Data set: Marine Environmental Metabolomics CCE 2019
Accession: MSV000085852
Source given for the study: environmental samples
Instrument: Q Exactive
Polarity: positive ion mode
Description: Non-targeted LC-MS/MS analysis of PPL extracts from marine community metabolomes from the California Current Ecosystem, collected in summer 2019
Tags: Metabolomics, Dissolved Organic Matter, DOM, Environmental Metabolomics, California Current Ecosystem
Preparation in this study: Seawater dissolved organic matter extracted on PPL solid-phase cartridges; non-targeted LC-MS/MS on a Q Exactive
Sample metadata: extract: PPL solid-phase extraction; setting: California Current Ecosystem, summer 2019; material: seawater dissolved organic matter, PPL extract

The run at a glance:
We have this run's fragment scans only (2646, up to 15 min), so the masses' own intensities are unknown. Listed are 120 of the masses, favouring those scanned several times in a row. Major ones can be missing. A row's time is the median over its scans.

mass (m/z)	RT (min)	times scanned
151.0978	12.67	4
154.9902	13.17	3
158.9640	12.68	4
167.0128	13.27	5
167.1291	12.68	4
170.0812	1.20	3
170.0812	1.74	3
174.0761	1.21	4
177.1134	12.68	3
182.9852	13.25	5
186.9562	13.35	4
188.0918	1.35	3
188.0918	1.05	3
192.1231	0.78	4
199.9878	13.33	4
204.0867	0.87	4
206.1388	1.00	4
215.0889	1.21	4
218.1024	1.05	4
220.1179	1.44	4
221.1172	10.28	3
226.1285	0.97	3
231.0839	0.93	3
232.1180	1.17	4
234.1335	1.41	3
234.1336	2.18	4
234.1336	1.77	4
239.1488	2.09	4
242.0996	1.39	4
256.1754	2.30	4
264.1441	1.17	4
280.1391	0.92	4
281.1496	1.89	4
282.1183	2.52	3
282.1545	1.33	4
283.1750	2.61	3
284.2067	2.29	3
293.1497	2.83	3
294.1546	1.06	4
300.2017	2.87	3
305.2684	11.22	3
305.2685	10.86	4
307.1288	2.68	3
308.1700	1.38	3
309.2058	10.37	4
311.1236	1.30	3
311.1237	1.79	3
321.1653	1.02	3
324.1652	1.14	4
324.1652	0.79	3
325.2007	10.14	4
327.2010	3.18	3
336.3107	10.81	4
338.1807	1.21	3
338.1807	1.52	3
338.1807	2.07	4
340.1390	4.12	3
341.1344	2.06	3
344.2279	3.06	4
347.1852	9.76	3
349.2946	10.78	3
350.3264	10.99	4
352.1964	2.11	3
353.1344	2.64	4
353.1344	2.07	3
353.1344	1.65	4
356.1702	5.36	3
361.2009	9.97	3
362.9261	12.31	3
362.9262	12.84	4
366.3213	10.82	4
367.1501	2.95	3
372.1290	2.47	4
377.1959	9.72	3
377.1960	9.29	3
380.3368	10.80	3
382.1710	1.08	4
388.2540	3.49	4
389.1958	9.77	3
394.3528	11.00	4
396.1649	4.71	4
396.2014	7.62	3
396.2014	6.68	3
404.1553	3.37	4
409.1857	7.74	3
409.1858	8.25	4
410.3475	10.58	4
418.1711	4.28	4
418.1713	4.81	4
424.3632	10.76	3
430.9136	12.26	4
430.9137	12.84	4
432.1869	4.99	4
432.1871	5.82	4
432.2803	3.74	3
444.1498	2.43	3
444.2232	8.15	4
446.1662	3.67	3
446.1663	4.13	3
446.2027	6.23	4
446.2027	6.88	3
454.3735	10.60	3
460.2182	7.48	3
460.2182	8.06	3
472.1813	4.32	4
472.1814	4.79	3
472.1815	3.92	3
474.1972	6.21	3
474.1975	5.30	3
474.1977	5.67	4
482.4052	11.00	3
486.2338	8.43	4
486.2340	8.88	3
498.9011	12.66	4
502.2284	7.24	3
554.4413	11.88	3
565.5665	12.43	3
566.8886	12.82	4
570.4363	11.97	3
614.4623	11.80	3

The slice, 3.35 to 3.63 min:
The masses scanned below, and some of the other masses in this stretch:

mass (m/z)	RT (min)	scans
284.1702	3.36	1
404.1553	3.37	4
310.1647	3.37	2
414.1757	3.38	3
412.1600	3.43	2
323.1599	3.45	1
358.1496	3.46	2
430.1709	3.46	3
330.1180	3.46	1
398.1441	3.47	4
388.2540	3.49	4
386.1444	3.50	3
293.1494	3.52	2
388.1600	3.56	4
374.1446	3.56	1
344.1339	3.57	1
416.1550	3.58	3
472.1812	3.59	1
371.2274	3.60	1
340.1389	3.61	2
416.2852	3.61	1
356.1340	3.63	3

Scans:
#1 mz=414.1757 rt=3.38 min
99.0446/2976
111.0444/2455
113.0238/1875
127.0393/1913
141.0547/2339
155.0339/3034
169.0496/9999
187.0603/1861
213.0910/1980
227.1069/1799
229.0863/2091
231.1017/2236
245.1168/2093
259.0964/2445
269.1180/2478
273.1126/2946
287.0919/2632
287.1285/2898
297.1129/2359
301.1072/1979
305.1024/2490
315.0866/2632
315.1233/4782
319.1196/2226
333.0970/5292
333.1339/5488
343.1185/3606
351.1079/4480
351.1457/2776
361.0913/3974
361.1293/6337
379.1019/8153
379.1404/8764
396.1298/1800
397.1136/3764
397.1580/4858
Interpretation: C19H28NO9+; most likely C19H24O9 as [M+NH4]+. No structure assigned. (p = 0.98).
Peak assignments:
99.0446 C5H7O2+
111.0444 C6H7O2+
113.0238 C5H5O3+
127.0393 C6H7O3+
141.0547 C7H9O3+
155.0339 C7H7O4+
169.0496 C8H9O4+
187.0603 C8H11O5+
213.0910 C14H13O2+
227.1069 C15H15O2+
231.1017 C14H15O3+ loss of C5H13NO6
269.1180 C17H17O3+
273.1126 C16H17O4+
287.0919 C16H15O5+
287.1285 C17H19O4+
297.1129 C18H17O4+
301.1072 C17H17O5+
305.1024 C16H17O6+
315.0866 C17H15O6+
315.1233 C18H19O5+
319.1196 C17H19O6+
333.0970 C17H17O7+
333.1339 C18H21O6+
343.1185 C19H19O6+
351.1079 C17H19O8+
351.1457 C18H23O7+ loss of CH5NO2
361.1293 C19H21O7+ loss of 2 H2O + NH3
379.1404 C19H23O8+ loss of H2O + NH3

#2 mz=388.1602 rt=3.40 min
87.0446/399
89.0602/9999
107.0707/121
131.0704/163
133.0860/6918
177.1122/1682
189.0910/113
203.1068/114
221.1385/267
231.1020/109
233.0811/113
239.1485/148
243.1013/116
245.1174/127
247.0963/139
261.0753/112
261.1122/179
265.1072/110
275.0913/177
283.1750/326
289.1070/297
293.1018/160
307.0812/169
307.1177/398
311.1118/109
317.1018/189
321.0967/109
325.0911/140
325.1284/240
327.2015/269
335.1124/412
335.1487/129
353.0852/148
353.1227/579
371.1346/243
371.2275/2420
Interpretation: C17H26NO9+; most likely C17H22O9 as [M+NH4]+. No structure assigned. (p = 0.87).
Peak assignments:
89.0602 C4H9O2+
133.0860 C6H13O3+
177.1122 C8H17O4+
335.1124 C17H19O7+ loss of 2 H2O + NH3

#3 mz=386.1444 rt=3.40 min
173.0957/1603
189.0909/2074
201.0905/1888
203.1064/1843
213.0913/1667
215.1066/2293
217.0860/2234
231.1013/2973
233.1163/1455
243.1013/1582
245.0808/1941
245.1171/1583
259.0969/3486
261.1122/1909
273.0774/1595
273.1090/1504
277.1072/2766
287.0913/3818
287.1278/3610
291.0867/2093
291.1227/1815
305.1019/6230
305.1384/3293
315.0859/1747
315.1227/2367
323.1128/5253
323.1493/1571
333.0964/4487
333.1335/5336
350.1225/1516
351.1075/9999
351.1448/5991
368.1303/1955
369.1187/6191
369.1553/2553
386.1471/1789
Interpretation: Composition C17H24NO9+; not identified further. (p = 1.00).
Peak assignments:
173.0957 C12H13O+
189.0909 C12H13O2+ loss of C5H11NO7
203.1064 C13H15O2+ loss of C4H9NO7
213.0913 C14H13O2+
215.1066 C14H15O2+ loss of C3H9NO7
217.0860 C13H13O3+ loss of C4H11NO6
231.1013 C14H15O3+ loss of C3H9NO6
243.1013 C15H15O3+
245.0808 C14H13O4+
245.1171 C15H17O3+ loss of C2H7NO6
259.0969 C15H15O4+
261.1122 C15H17O4+ loss of C2H7NO5
273.0774 C15H13O5+
277.1072 C15H17O5+ loss of C2H7NO4
287.0913 C16H15O5+
291.0867 C15H15O6+
291.1227 C16H19O5+ loss of CH5NO4
305.1019 C16H17O6+
323.1128 C16H19O7+ loss of CH5NO2
351.1075 C17H19O8+ loss of H2O + NH3
369.1187 C17H21O9+ loss of NH3
386.1471 C17H24NO9+ (precursor)

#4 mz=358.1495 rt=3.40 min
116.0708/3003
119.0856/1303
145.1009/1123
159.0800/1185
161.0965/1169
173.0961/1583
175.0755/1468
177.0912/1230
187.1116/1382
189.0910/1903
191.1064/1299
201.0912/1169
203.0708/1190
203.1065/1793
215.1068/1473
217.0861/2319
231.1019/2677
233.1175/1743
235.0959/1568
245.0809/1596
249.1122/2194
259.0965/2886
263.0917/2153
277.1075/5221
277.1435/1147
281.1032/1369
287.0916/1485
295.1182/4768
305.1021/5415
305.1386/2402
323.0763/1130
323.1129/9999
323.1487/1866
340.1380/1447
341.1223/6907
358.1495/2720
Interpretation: Composition C16H24NO8+; not identified further. (p = 1.00).
Peak assignments:
119.0856 C9H11+
145.1009 C11H13+
159.0800 C11H11O+ loss of C5H13NO7
161.0965 C11H13O+ loss of C5H11NO7
173.0961 C12H13O+ loss of C4H11NO7
175.0755 C11H11O2+ loss of C5H13NO6
177.0912 C11H13O2+ loss of C5H11NO6
187.1116 C13H15O+ loss of C3H9NO7
189.0910 C12H13O2+ loss of C4H11NO6
191.1064 C12H15O2+ loss of C4H9NO6
201.0912 C13H13O2+
203.1065 C13H15O2+ loss of C3H9NO6
215.1068 C14H15O2+
217.0861 C13H13O3+
231.1019 C14H15O3+
233.1175 C14H17O3+ loss of C2H7NO5
245.0809 C14H13O4+
249.1122 C14H17O4+ loss of C2H7NO4
259.0965 C15H15O4+
263.0917 C14H15O5+
277.1075 C15H17O5+
281.1032 C14H17O6+ loss of C2H7NO2
287.0916 C16H15O5+
295.1182 C15H19O6+ loss of CH5NO2
305.1021 C16H17O6+ loss of 2 H2O + NH3
323.1129 C16H19O7+ loss of H2O + NH3
358.1495 C16H24NO8+ (precursor)

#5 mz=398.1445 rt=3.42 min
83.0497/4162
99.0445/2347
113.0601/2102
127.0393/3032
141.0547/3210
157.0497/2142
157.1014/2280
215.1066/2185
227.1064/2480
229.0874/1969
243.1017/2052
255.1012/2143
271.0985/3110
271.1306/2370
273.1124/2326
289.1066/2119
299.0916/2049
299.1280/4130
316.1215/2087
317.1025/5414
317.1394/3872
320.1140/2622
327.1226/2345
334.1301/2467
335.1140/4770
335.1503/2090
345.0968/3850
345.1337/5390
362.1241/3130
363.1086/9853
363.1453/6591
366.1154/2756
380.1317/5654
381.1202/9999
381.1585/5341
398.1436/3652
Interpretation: Composition C18H24NO9+; not identified further. (p = 0.98).
Peak assignments:
83.0497 C5H7O+
99.0445 C5H7O2+
113.0601 C6H9O2+
127.0393 C6H7O3+
141.0547 C7H9O3+
157.0497 C7H9O4+
157.1014 C12H13+
215.1066 C14H15O2+ loss of C4H9NO7
227.1064 C15H15O2+ loss of C3H9NO7
229.0874 C14H13O3+ loss of C4H11NO6
243.1017 C15H15O3+ loss of C3H9NO6
273.1124 C16H17O4+ loss of C2H7NO5
299.0916 C17H15O5+
317.1025 C17H17O6+
320.1140 C16H18NO6+ loss of C2H6O3
334.1301 C17H20NO6+ loss of CH2O2 + H2O
335.1140 C17H19O7+ loss of CH5NO2
345.0968 C18H17O7+ loss of 2 H2O + NH3
362.1241 C18H20NO7+ loss of 2 H2O
363.1086 C18H19O8+ loss of H2O + NH3
381.1202 C18H21O9+ loss of NH3
398.1436 C18H24NO9+ (precursor)

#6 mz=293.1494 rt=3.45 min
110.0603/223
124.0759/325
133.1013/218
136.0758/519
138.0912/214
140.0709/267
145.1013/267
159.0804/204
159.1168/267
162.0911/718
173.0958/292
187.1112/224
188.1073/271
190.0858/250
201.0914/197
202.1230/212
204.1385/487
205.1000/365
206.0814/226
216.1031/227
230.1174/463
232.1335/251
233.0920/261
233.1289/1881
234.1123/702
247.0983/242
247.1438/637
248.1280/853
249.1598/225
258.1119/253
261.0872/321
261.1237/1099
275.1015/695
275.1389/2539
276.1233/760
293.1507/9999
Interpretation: Composition C15H21N2O4+; not identified further. (p = 1.00).
Peak assignments:
110.0603 C6H8NO+ loss of C9H13NO3
124.0759 C7H10NO+ loss of C8H11NO3
133.1013 C10H13+ loss of C5H8N2O4
136.0758 C8H10NO+ loss of C7H11NO3
138.0912 C8H12NO+ loss of C7H9NO3
140.0709 C7H10NO2+ loss of C8H11NO2
145.1013 C11H13+ loss of C4H8N2O4
159.0804 C11H11O+ loss of C4H10N2O3
159.1168 C12H15+ loss of C3H6N2O4
162.0911 C10H12NO+ loss of C5H9NO3
173.0958 C12H13O+ loss of C3H8N2O3
188.1073 C12H14NO+ loss of C3H7NO3
190.0858 C11H12NO2+ loss of C4H9NO2
201.0914 C13H13O2+ loss of C2H8N2O2
202.1230 C13H16NO+ loss of C2H5NO3
204.1385 C13H18NO+ loss of C2H3NO3
206.0814 C11H12NO3+ loss of C4H9NO
216.1031 C13H14NO2+ loss of C2H7NO2
230.1174 C14H16NO2+ loss of CH5NO2
232.1335 C14H18NO2+ loss of CH3NO2
233.0920 C12H13N2O3+ loss of C3H8O
233.1289 C13H17N2O2+ loss of C2H4O2
234.1123 C13H16NO3+ loss of C2H5NO
248.1280 C14H18NO3+ loss of CH3NO
249.1598 C14H21N2O2+ loss of CO2
261.1237 C14H17N2O3+ loss of CH4O
275.1389 C15H19N2O3+ loss of H2O
276.1233 C15H18NO4+ loss of NH3
293.1507 C15H21N2O4+ (precursor)

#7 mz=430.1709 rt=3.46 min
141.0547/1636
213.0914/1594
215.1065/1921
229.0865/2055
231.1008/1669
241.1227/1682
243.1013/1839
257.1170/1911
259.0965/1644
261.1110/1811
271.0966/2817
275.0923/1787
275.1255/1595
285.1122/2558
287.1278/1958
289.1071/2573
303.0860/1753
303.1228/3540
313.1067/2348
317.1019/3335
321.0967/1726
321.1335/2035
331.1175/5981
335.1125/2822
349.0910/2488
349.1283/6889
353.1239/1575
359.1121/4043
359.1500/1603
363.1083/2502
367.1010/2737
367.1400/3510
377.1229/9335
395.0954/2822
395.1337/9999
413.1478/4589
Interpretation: C19H28NO10+; most likely C19H24O10 as [M+NH4]+. No structure assigned. (p = 0.97).
Peak assignments:
141.0547 C7H9O3+
213.0914 C14H13O2+
215.1065 C14H15O2+
229.0865 C14H13O3+
241.1227 C16H17O2+
257.1170 C16H17O3+
271.0966 C16H15O4+
285.1122 C17H17O4+
287.1278 C17H19O4+
289.1071 C16H17O5+
303.1228 C17H19O5+
317.1019 C17H17O6+
321.0967 C16H17O7+
321.1335 C17H21O6+ loss of C2H7NO4
331.1175 C18H19O6+
335.1125 C17H19O7+
349.1283 C18H21O7+
353.1239 C17H21O8+ loss of C2H7NO2
363.1083 C18H19O8+
367.1400 C18H23O8+ loss of CH5NO2
377.1229 C19H21O8+ loss of 2 H2O + NH3
395.1337 C19H23O9+ loss of H2O + NH3

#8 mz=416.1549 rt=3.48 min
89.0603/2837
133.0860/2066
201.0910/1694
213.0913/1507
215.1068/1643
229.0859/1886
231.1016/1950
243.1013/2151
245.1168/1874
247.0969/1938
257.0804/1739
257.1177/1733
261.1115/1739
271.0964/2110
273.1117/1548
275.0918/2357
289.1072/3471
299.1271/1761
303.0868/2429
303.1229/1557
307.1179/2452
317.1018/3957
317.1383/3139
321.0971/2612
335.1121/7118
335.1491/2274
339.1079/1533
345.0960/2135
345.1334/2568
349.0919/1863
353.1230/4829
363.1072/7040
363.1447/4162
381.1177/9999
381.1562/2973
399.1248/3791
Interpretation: C18H26NO10+; most likely C18H22O10 as [M+NH4]+. No structure assigned. (p = 0.97).
Peak assignments:
89.0603 C4H9O2+
133.0860 C6H13O3+
201.0910 C13H13O2+
213.0913 C14H13O2+
215.1068 C14H15O2+
231.1016 C14H15O3+ loss of C4H11NO7
243.1013 C15H15O3+
247.0969 C14H15O4+ loss of C4H11NO6
257.1177 C16H17O3+
271.0964 C16H15O4+
275.0918 C15H15O5+
289.1072 C16H17O5+
303.0868 C16H15O6+
303.1229 C17H19O5+
307.1179 C16H19O6+ loss of C2H7NO4
317.1018 C17H17O6+
321.0971 C16H17O7+
339.1079 C16H19O8+ loss of C2H7NO2
349.0919 C17H17O8+
353.1230 C17H21O8+ loss of CH5NO2
363.1072 C18H19O8+ loss of 2 H2O + NH3
381.1177 C18H21O9+ loss of H2O + NH3

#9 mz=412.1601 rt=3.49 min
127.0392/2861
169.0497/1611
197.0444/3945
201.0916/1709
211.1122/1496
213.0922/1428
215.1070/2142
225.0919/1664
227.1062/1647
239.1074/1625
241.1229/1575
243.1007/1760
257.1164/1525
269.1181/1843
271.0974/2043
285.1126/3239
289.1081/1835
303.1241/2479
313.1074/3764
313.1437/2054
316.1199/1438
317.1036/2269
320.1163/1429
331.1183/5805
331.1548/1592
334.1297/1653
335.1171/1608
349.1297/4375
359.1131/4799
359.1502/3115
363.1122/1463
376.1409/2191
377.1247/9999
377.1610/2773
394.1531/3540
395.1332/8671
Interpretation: Composition C19H26NO9+; not identified further. (p = 1.00).
Peak assignments:
127.0392 C6H7O3+
169.0497 C8H9O4+
197.0444 C9H9O5+
201.0916 C13H13O2+
211.1122 C15H15O+
213.0922 C14H13O2+ loss of C5H13NO7
215.1070 C14H15O2+ loss of C5H11NO7
225.0919 C15H13O2+
239.1074 C16H15O2+
241.1229 C16H17O2+ loss of C3H9NO7
269.1181 C17H17O3+
271.0974 C16H15O4+
285.1126 C17H17O4+
289.1081 C16H17O5+ loss of C3H9NO4
303.1241 C17H19O5+ loss of C2H7NO4
313.1074 C18H17O5+
316.1199 C17H18NO5+
317.1036 C17H17O6+
331.1183 C18H19O6+
334.1297 C17H20NO6+ loss of C2H6O3
349.1297 C18H21O7+ loss of CH5NO2
359.1131 C19H19O7+ loss of 2 H2O + NH3
376.1409 C19H22NO7+ loss of 2 H2O
377.1247 C19H21O8+ loss of H2O + NH3

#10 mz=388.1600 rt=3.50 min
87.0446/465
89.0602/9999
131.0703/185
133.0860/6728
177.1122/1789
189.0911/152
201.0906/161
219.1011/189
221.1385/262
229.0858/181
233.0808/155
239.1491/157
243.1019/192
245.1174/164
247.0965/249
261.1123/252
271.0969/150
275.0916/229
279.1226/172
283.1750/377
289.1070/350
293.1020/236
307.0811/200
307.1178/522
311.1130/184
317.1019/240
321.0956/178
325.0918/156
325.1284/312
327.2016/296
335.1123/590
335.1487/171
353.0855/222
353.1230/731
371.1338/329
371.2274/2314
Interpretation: C17H26NO9+; most likely C17H22O9 as [M+NH4]+. No structure assigned. (p = 0.86).
Peak assignments:
87.0446 C4H7O2+
89.0602 C4H9O2+
133.0860 C6H13O3+
177.1122 C8H17O4+
307.1178 C16H19O6+
335.1123 C17H19O7+ loss of 2 H2O + NH3
353.1230 C17H21O8+ loss of H2O + NH3

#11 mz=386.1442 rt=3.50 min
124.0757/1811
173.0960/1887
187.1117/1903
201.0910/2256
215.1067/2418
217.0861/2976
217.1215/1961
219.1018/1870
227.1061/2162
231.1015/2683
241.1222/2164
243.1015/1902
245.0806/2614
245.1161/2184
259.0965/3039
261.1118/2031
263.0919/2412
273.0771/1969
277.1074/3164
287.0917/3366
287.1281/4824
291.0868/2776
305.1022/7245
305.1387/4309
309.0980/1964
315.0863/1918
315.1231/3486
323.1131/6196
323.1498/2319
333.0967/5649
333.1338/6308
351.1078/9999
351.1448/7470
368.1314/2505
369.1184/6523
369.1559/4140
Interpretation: C17H24NO9+; most likely C17H20O9 as [M+NH4]+. No structure assigned. (p = 0.95).
Peak assignments:
173.0960 C12H13O+
187.1117 C13H15O+ loss of C4H9NO8
201.0910 C13H13O2+ loss of C4H11NO7
215.1067 C14H15O2+ loss of C3H9NO7
217.0861 C13H13O3+ loss of C4H11NO6
219.1018 C13H15O3+ loss of C4H9NO6
231.1015 C14H15O3+ loss of C3H9NO6
241.1222 C16H17O2+
243.1015 C15H15O3+
245.0806 C14H13O4+
259.0965 C15H15O4+
263.0919 C14H15O5+ loss of C3H9NO4
273.0771 C15H13O5+
277.1074 C15H17O5+ loss of C2H7NO4
287.0917 C16H15O5+
291.0868 C15H15O6+
305.1022 C16H17O6+
309.0980 C15H17O7+ loss of C2H7NO2
315.0863 C17H15O6+
323.1131 C16H19O7+ loss of CH5NO2
333.0967 C17H17O7+ loss of 2 H2O + NH3
351.1078 C17H19O8+ loss of H2O + NH3
369.1184 C17H21O9+ loss of NH3

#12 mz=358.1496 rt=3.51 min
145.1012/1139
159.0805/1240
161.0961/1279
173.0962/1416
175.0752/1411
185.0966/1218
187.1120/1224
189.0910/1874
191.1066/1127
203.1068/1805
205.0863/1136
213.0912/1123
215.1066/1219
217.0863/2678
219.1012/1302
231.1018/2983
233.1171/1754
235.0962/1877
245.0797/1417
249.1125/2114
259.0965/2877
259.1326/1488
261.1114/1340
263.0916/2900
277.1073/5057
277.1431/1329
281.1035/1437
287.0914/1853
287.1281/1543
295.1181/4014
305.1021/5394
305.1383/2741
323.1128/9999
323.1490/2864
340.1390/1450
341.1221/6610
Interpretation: C16H24NO8+; most likely C16H20O8 as [M+NH4]+. No structure assigned. (p = 0.96).
Peak assignments:
145.1012 C11H13+
159.0805 C11H11O+ loss of C5H13NO7
161.0961 C11H13O+ loss of C5H11NO7
173.0962 C12H13O+ loss of C4H11NO7
175.0752 C11H11O2+ loss of C5H13NO6
185.0966 C13H13O+
187.1120 C13H15O+ loss of C3H9NO7
189.0910 C12H13O2+ loss of C4H11NO6
191.1066 C12H15O2+ loss of C4H9NO6
203.1068 C13H15O2+ loss of C3H9NO6
205.0863 C12H13O3+ loss of C4H11NO5
213.0912 C14H13O2+
215.1066 C14H15O2+
217.0863 C13H13O3+
231.1018 C14H15O3+
233.1171 C14H17O3+ loss of C2H7NO5
235.0962 C13H15O4+ loss of C3H9NO4
249.1125 C14H17O4+ loss of C2H7NO4
259.0965 C15H15O4+
263.0916 C14H15O5+
277.1073 C15H17O5+
281.1035 C14H17O6+ loss of C2H7NO2
287.0914 C16H15O5+
295.1181 C15H19O6+ loss of CH5NO2
305.1021 C16H17O6+ loss of 2 H2O + NH3
323.1128 C16H19O7+ loss of H2O + NH3
340.1390 C16H22NO7+ loss of H2O

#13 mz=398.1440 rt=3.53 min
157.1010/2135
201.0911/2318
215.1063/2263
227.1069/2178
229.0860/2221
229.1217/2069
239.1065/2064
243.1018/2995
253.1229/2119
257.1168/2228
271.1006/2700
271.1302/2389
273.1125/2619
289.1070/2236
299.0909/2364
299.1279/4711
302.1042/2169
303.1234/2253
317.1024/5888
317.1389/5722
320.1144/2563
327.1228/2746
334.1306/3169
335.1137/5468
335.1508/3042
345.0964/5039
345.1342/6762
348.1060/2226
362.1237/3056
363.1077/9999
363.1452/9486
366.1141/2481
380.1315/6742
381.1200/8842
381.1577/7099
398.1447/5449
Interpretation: Composition C18H24NO9+; not identified further. (p = 0.95).
Peak assignments:
157.1010 C12H13+
201.0911 C13H13O2+ loss of C5H11NO7
227.1069 C15H15O2+ loss of C3H9NO7
229.0860 C14H13O3+ loss of C4H11NO6
239.1065 C16H15O2+
243.1018 C15H15O3+ loss of C3H9NO6
253.1229 C17H17O2+
273.1125 C16H17O4+ loss of C2H7NO5
289.1070 C16H17O5+ loss of C2H7NO4
302.1042 C16H16NO5+
303.1234 C17H19O5+ loss of CH5NO4
317.1024 C17H17O6+
320.1144 C16H18NO6+ loss of C2H6O3
334.1306 C17H20NO6+ loss of CH2O2 + H2O
335.1137 C17H19O7+ loss of CH5NO2
362.1237 C18H20NO7+ loss of 2 H2O
363.1077 C18H19O8+ loss of H2O + NH3
381.1200 C18H21O9+ loss of NH3
398.1447 C18H24NO9+ (precursor)

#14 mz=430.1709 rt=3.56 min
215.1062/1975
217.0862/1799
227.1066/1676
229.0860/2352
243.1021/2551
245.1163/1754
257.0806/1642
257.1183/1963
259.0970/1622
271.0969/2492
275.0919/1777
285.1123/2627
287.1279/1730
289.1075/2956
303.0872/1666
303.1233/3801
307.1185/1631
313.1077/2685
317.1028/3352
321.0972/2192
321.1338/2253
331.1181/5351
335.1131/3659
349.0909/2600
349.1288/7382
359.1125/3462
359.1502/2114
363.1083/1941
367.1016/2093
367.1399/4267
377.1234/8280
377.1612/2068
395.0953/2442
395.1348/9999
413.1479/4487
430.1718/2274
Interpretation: C19H28NO10+; most likely C19H24O10 as [M+NH4]+. No structure assigned. (p = 0.97).
Peak assignments:
217.0862 C13H13O3+
227.1066 C15H15O2+
229.0860 C14H13O3+
257.1183 C16H17O3+
271.0969 C16H15O4+
285.1123 C17H17O4+
287.1279 C17H19O4+
289.1075 C16H17O5+
303.0872 C16H15O6+
303.1233 C17H19O5+
307.1185 C16H19O6+ loss of C3H9NO4
313.1077 C18H17O5+
317.1028 C17H17O6+
321.0972 C16H17O7+
321.1338 C17H21O6+ loss of C2H7NO4
331.1181 C18H19O6+
335.1131 C17H19O7+
349.1288 C18H21O7+
359.1125 C19H19O7+
363.1083 C18H19O8+
367.1399 C18H23O8+ loss of CH5NO2
377.1234 C19H21O8+ loss of 2 H2O + NH3
395.1348 C19H23O9+ loss of H2O + NH3
430.1718 C19H28NO10+ (precursor)

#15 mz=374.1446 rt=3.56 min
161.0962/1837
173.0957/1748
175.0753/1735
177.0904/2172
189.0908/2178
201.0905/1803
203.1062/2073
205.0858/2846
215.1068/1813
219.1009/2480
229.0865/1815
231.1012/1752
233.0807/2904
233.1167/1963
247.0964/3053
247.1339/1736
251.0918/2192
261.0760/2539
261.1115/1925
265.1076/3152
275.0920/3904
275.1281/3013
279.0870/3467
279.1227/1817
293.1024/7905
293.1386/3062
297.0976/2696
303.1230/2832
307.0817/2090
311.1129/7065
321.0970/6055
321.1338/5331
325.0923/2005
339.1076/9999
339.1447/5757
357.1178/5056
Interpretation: C16H24NO9+; most likely C16H20O9 as [M+NH4]+. No structure assigned. (p = 0.98).
Peak assignments:
161.0962 C11H13O+
173.0957 C12H13O+
175.0753 C11H11O2+ loss of C5H13NO7
189.0908 C12H13O2+ loss of C4H11NO7
205.0858 C12H13O3+ loss of C4H11NO6
215.1068 C14H15O2+
229.0865 C14H13O3+
233.0807 C13H13O4+
247.0964 C14H15O4+
247.1339 C15H19O3+ loss of CH5NO6
251.0918 C13H15O5+ loss of C3H9NO4
261.0760 C14H13O5+
265.1076 C14H17O5+ loss of C2H7NO4
275.0920 C15H15O5+
279.0870 C14H15O6+
279.1227 C15H19O5+ loss of CH5NO4
293.1024 C15H17O6+
297.0976 C14H17O7+ loss of C2H7NO2
307.0817 C15H15O7+
311.1129 C15H19O7+ loss of CH5NO2
321.0970 C16H17O7+ loss of 2 H2O + NH3
325.0923 C15H17O8+
339.1076 C16H19O8+ loss of H2O + NH3
357.1178 C16H21O9+ loss of NH3

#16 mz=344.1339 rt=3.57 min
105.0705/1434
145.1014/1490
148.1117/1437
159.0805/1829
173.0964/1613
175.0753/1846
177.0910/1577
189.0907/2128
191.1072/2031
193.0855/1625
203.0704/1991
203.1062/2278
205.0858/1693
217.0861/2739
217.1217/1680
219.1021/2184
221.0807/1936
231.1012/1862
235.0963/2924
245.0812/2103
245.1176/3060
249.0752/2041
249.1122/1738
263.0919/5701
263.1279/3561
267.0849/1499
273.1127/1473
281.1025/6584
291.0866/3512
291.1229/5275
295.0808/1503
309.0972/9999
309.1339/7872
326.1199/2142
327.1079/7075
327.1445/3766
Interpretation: C15H22NO8+; most likely C15H18O8 as [M+NH4]+. No structure assigned. (p = 0.96).
Peak assignments:
105.0705 C8H9+
145.1014 C11H13+ loss of C4H9NO8
159.0805 C11H11O+ loss of C4H11NO7
173.0964 C12H13O+ loss of C3H9NO7
175.0753 C11H11O2+ loss of C4H11NO6
177.0910 C11H13O2+ loss of C4H9NO6
189.0907 C12H13O2+ loss of C3H9NO6
191.1072 C12H15O2+ loss of C3H7NO6
193.0855 C11H13O3+ loss of C4H9NO5
203.0704 C12H11O3+
205.0858 C12H13O3+ loss of C3H9NO5
217.0861 C13H13O3+
219.1021 C13H15O3+ loss of C2H7NO5
221.0807 C12H13O4+ loss of C3H9NO4
235.0963 C13H15O4+ loss of C2H7NO4
245.0812 C14H13O4+
249.1122 C14H17O4+ loss of CH5NO4
263.0919 C14H15O5+
281.1025 C14H17O6+ loss of CH5NO2
291.0866 C15H15O6+ loss of 2 H2O + NH3
309.0972 C15H17O7+ loss of H2O + NH3
327.1079 C15H19O8+ loss of NH3

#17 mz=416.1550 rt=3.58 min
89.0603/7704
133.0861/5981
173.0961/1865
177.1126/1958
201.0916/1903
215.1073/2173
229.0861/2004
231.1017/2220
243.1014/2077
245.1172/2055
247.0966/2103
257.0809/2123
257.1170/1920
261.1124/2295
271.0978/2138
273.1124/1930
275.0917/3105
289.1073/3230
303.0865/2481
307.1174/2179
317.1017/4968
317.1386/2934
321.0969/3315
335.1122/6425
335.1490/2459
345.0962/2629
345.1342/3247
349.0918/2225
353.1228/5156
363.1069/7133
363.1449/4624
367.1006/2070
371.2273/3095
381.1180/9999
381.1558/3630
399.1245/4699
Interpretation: C18H26NO10+; most likely C18H22O10 as [M+NH4]+. No structure assigned. (p = 0.96).
Peak assignments:
89.0603 C4H9O2+
133.0861 C6H13O3+
173.0961 C12H13O+
177.1126 C8H17O4+
201.0916 C13H13O2+
215.1073 C14H15O2+
231.1017 C14H15O3+ loss of C4H11NO7
243.1014 C15H15O3+
245.1172 C15H17O3+ loss of C3H9NO7
247.0966 C14H15O4+ loss of C4H11NO6
257.0809 C15H13O4+
257.1170 C16H17O3+
261.1124 C15H17O4+ loss of C3H9NO6
271.0978 C16H15O4+
273.1124 C16H17O4+
275.0917 C15H15O5+
289.1073 C16H17O5+
303.0865 C16H15O6+
307.1174 C16H19O6+ loss of C2H7NO4
317.1017 C17H17O6+
321.0969 C16H17O7+
349.0918 C17H17O8+
381.1180 C18H21O9+ loss of H2O + NH3

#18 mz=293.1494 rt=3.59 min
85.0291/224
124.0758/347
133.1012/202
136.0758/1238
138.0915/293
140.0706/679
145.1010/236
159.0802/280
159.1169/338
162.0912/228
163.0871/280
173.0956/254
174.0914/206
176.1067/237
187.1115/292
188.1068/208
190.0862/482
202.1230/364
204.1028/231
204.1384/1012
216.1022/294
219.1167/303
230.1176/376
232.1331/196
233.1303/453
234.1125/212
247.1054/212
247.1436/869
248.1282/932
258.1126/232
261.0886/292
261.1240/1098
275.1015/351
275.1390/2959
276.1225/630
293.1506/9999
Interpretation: Composition C15H21N2O4+; not identified further. (p = 0.99).
Peak assignments:
85.0291 C4H5O2+
124.0758 C7H10NO+ loss of C8H11NO3
133.1012 C10H13+ loss of C5H8N2O4
136.0758 C8H10NO+ loss of C7H11NO3
138.0915 C8H12NO+ loss of C7H9NO3
140.0706 C7H10NO2+ loss of C8H11NO2
145.1010 C11H13+ loss of C4H8N2O4
159.0802 C11H11O+ loss of C4H10N2O3
159.1169 C12H15+ loss of C3H6N2O4
162.0912 C10H12NO+ loss of C5H9NO3
163.0871 C9H11N2O+ loss of C6H10O3
173.0956 C12H13O+ loss of C3H8N2O3
174.0914 C11H12NO+ loss of C4H9NO3
176.1067 C11H14NO+ loss of C4H7NO3
187.1115 C13H15O+ loss of C2H6N2O3
188.1068 C12H14NO+ loss of C3H7NO3
190.0862 C11H12NO2+ loss of C4H9NO2
202.1230 C13H16NO+ loss of C2H5NO3
204.1028 C12H14NO2+ loss of C3H7NO2
204.1384 C13H18NO+ loss of C2H3NO3
216.1022 C13H14NO2+ loss of C2H7NO2
230.1176 C14H16NO2+ loss of CH5NO2
232.1331 C14H18NO2+ loss of CH3NO2
234.1125 C13H16NO3+ loss of C2H5NO
248.1282 C14H18NO3+ loss of CH3NO
258.1126 C15H16NO3+ loss of H2O + NH3
261.1240 C14H17N2O3+ loss of CH4O
275.1390 C15H19N2O3+ loss of H2O
293.1506 C15H21N2O4+ (precursor)

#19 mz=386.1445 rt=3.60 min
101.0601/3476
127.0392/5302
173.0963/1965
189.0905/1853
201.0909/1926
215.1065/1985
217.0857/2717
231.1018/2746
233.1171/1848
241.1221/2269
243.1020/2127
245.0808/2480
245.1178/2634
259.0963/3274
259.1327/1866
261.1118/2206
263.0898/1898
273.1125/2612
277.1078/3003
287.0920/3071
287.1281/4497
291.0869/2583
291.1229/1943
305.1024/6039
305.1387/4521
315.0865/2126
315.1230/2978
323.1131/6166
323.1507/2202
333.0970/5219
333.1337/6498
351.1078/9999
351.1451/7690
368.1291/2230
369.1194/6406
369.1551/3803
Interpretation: C17H24NO9+; most likely C17H20O9 as [M+NH4]+. No structure assigned. (p = 0.92).
Peak assignments:
101.0601 C5H9O2+
127.0392 C6H7O3+
173.0963 C12H13O+
201.0909 C13H13O2+ loss of C4H11NO7
215.1065 C14H15O2+ loss of C3H9NO7
217.0857 C13H13O3+ loss of C4H11NO6
231.1018 C14H15O3+ loss of C3H9NO6
233.1171 C14H17O3+ loss of C3H7NO6
241.1221 C16H17O2+
243.1020 C15H15O3+
245.0808 C14H13O4+
245.1178 C15H17O3+ loss of C2H7NO6
259.0963 C15H15O4+
259.1327 C16H19O3+ loss of CH5NO6
273.1125 C16H17O4+
277.1078 C15H17O5+ loss of C2H7NO4
287.0920 C16H15O5+
291.0869 C15H15O6+
291.1229 C16H19O5+ loss of CH5NO4
305.1024 C16H17O6+
315.0865 C17H15O6+
323.1131 C16H19O7+ loss of CH5NO2
333.0970 C17H17O7+ loss of 2 H2O + NH3
351.1078 C17H19O8+ loss of H2O + NH3
369.1194 C17H21O9+ loss of NH3

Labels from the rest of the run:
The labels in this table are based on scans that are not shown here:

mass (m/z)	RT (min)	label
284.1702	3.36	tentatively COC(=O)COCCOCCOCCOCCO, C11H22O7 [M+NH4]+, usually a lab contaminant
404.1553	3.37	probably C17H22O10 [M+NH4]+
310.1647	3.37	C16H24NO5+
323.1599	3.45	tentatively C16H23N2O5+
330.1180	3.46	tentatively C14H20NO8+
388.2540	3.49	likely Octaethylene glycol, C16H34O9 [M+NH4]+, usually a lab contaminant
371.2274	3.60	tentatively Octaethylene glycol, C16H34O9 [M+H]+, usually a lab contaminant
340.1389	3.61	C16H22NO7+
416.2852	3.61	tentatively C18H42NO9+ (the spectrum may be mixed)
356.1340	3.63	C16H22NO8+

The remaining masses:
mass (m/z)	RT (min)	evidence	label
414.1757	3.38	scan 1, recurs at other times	probably C19H24O9 [M+NH4]+ (perhaps background, or a peak's tail)
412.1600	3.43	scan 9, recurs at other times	C19H26NO9+ (perhaps background, or a peak's tail)
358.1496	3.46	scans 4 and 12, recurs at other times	probably C16H20O8 [M+NH4]+ (perhaps background, or a peak's tail)
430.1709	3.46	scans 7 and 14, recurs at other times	probably C19H24O10 [M+NH4]+ (perhaps background, or a peak's tail)
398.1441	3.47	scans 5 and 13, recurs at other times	C18H24NO9+ (perhaps background, or a peak's tail)
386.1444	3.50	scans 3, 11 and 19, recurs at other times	probably C17H20O9 [M+NH4]+ (perhaps background, or a peak's tail)
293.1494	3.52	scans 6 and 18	C15H21N2O4+
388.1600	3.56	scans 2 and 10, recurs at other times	probably C17H22O9 [M+NH4]+ (perhaps background, or a peak's tail)
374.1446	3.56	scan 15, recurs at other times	probably C16H20O9 [M+NH4]+ (perhaps background, or a peak's tail)
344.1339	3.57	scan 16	probably C15H18O8 [M+NH4]+
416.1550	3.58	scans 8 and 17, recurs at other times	probably C18H22O10 [M+NH4]+ (perhaps background, or a peak's tail)
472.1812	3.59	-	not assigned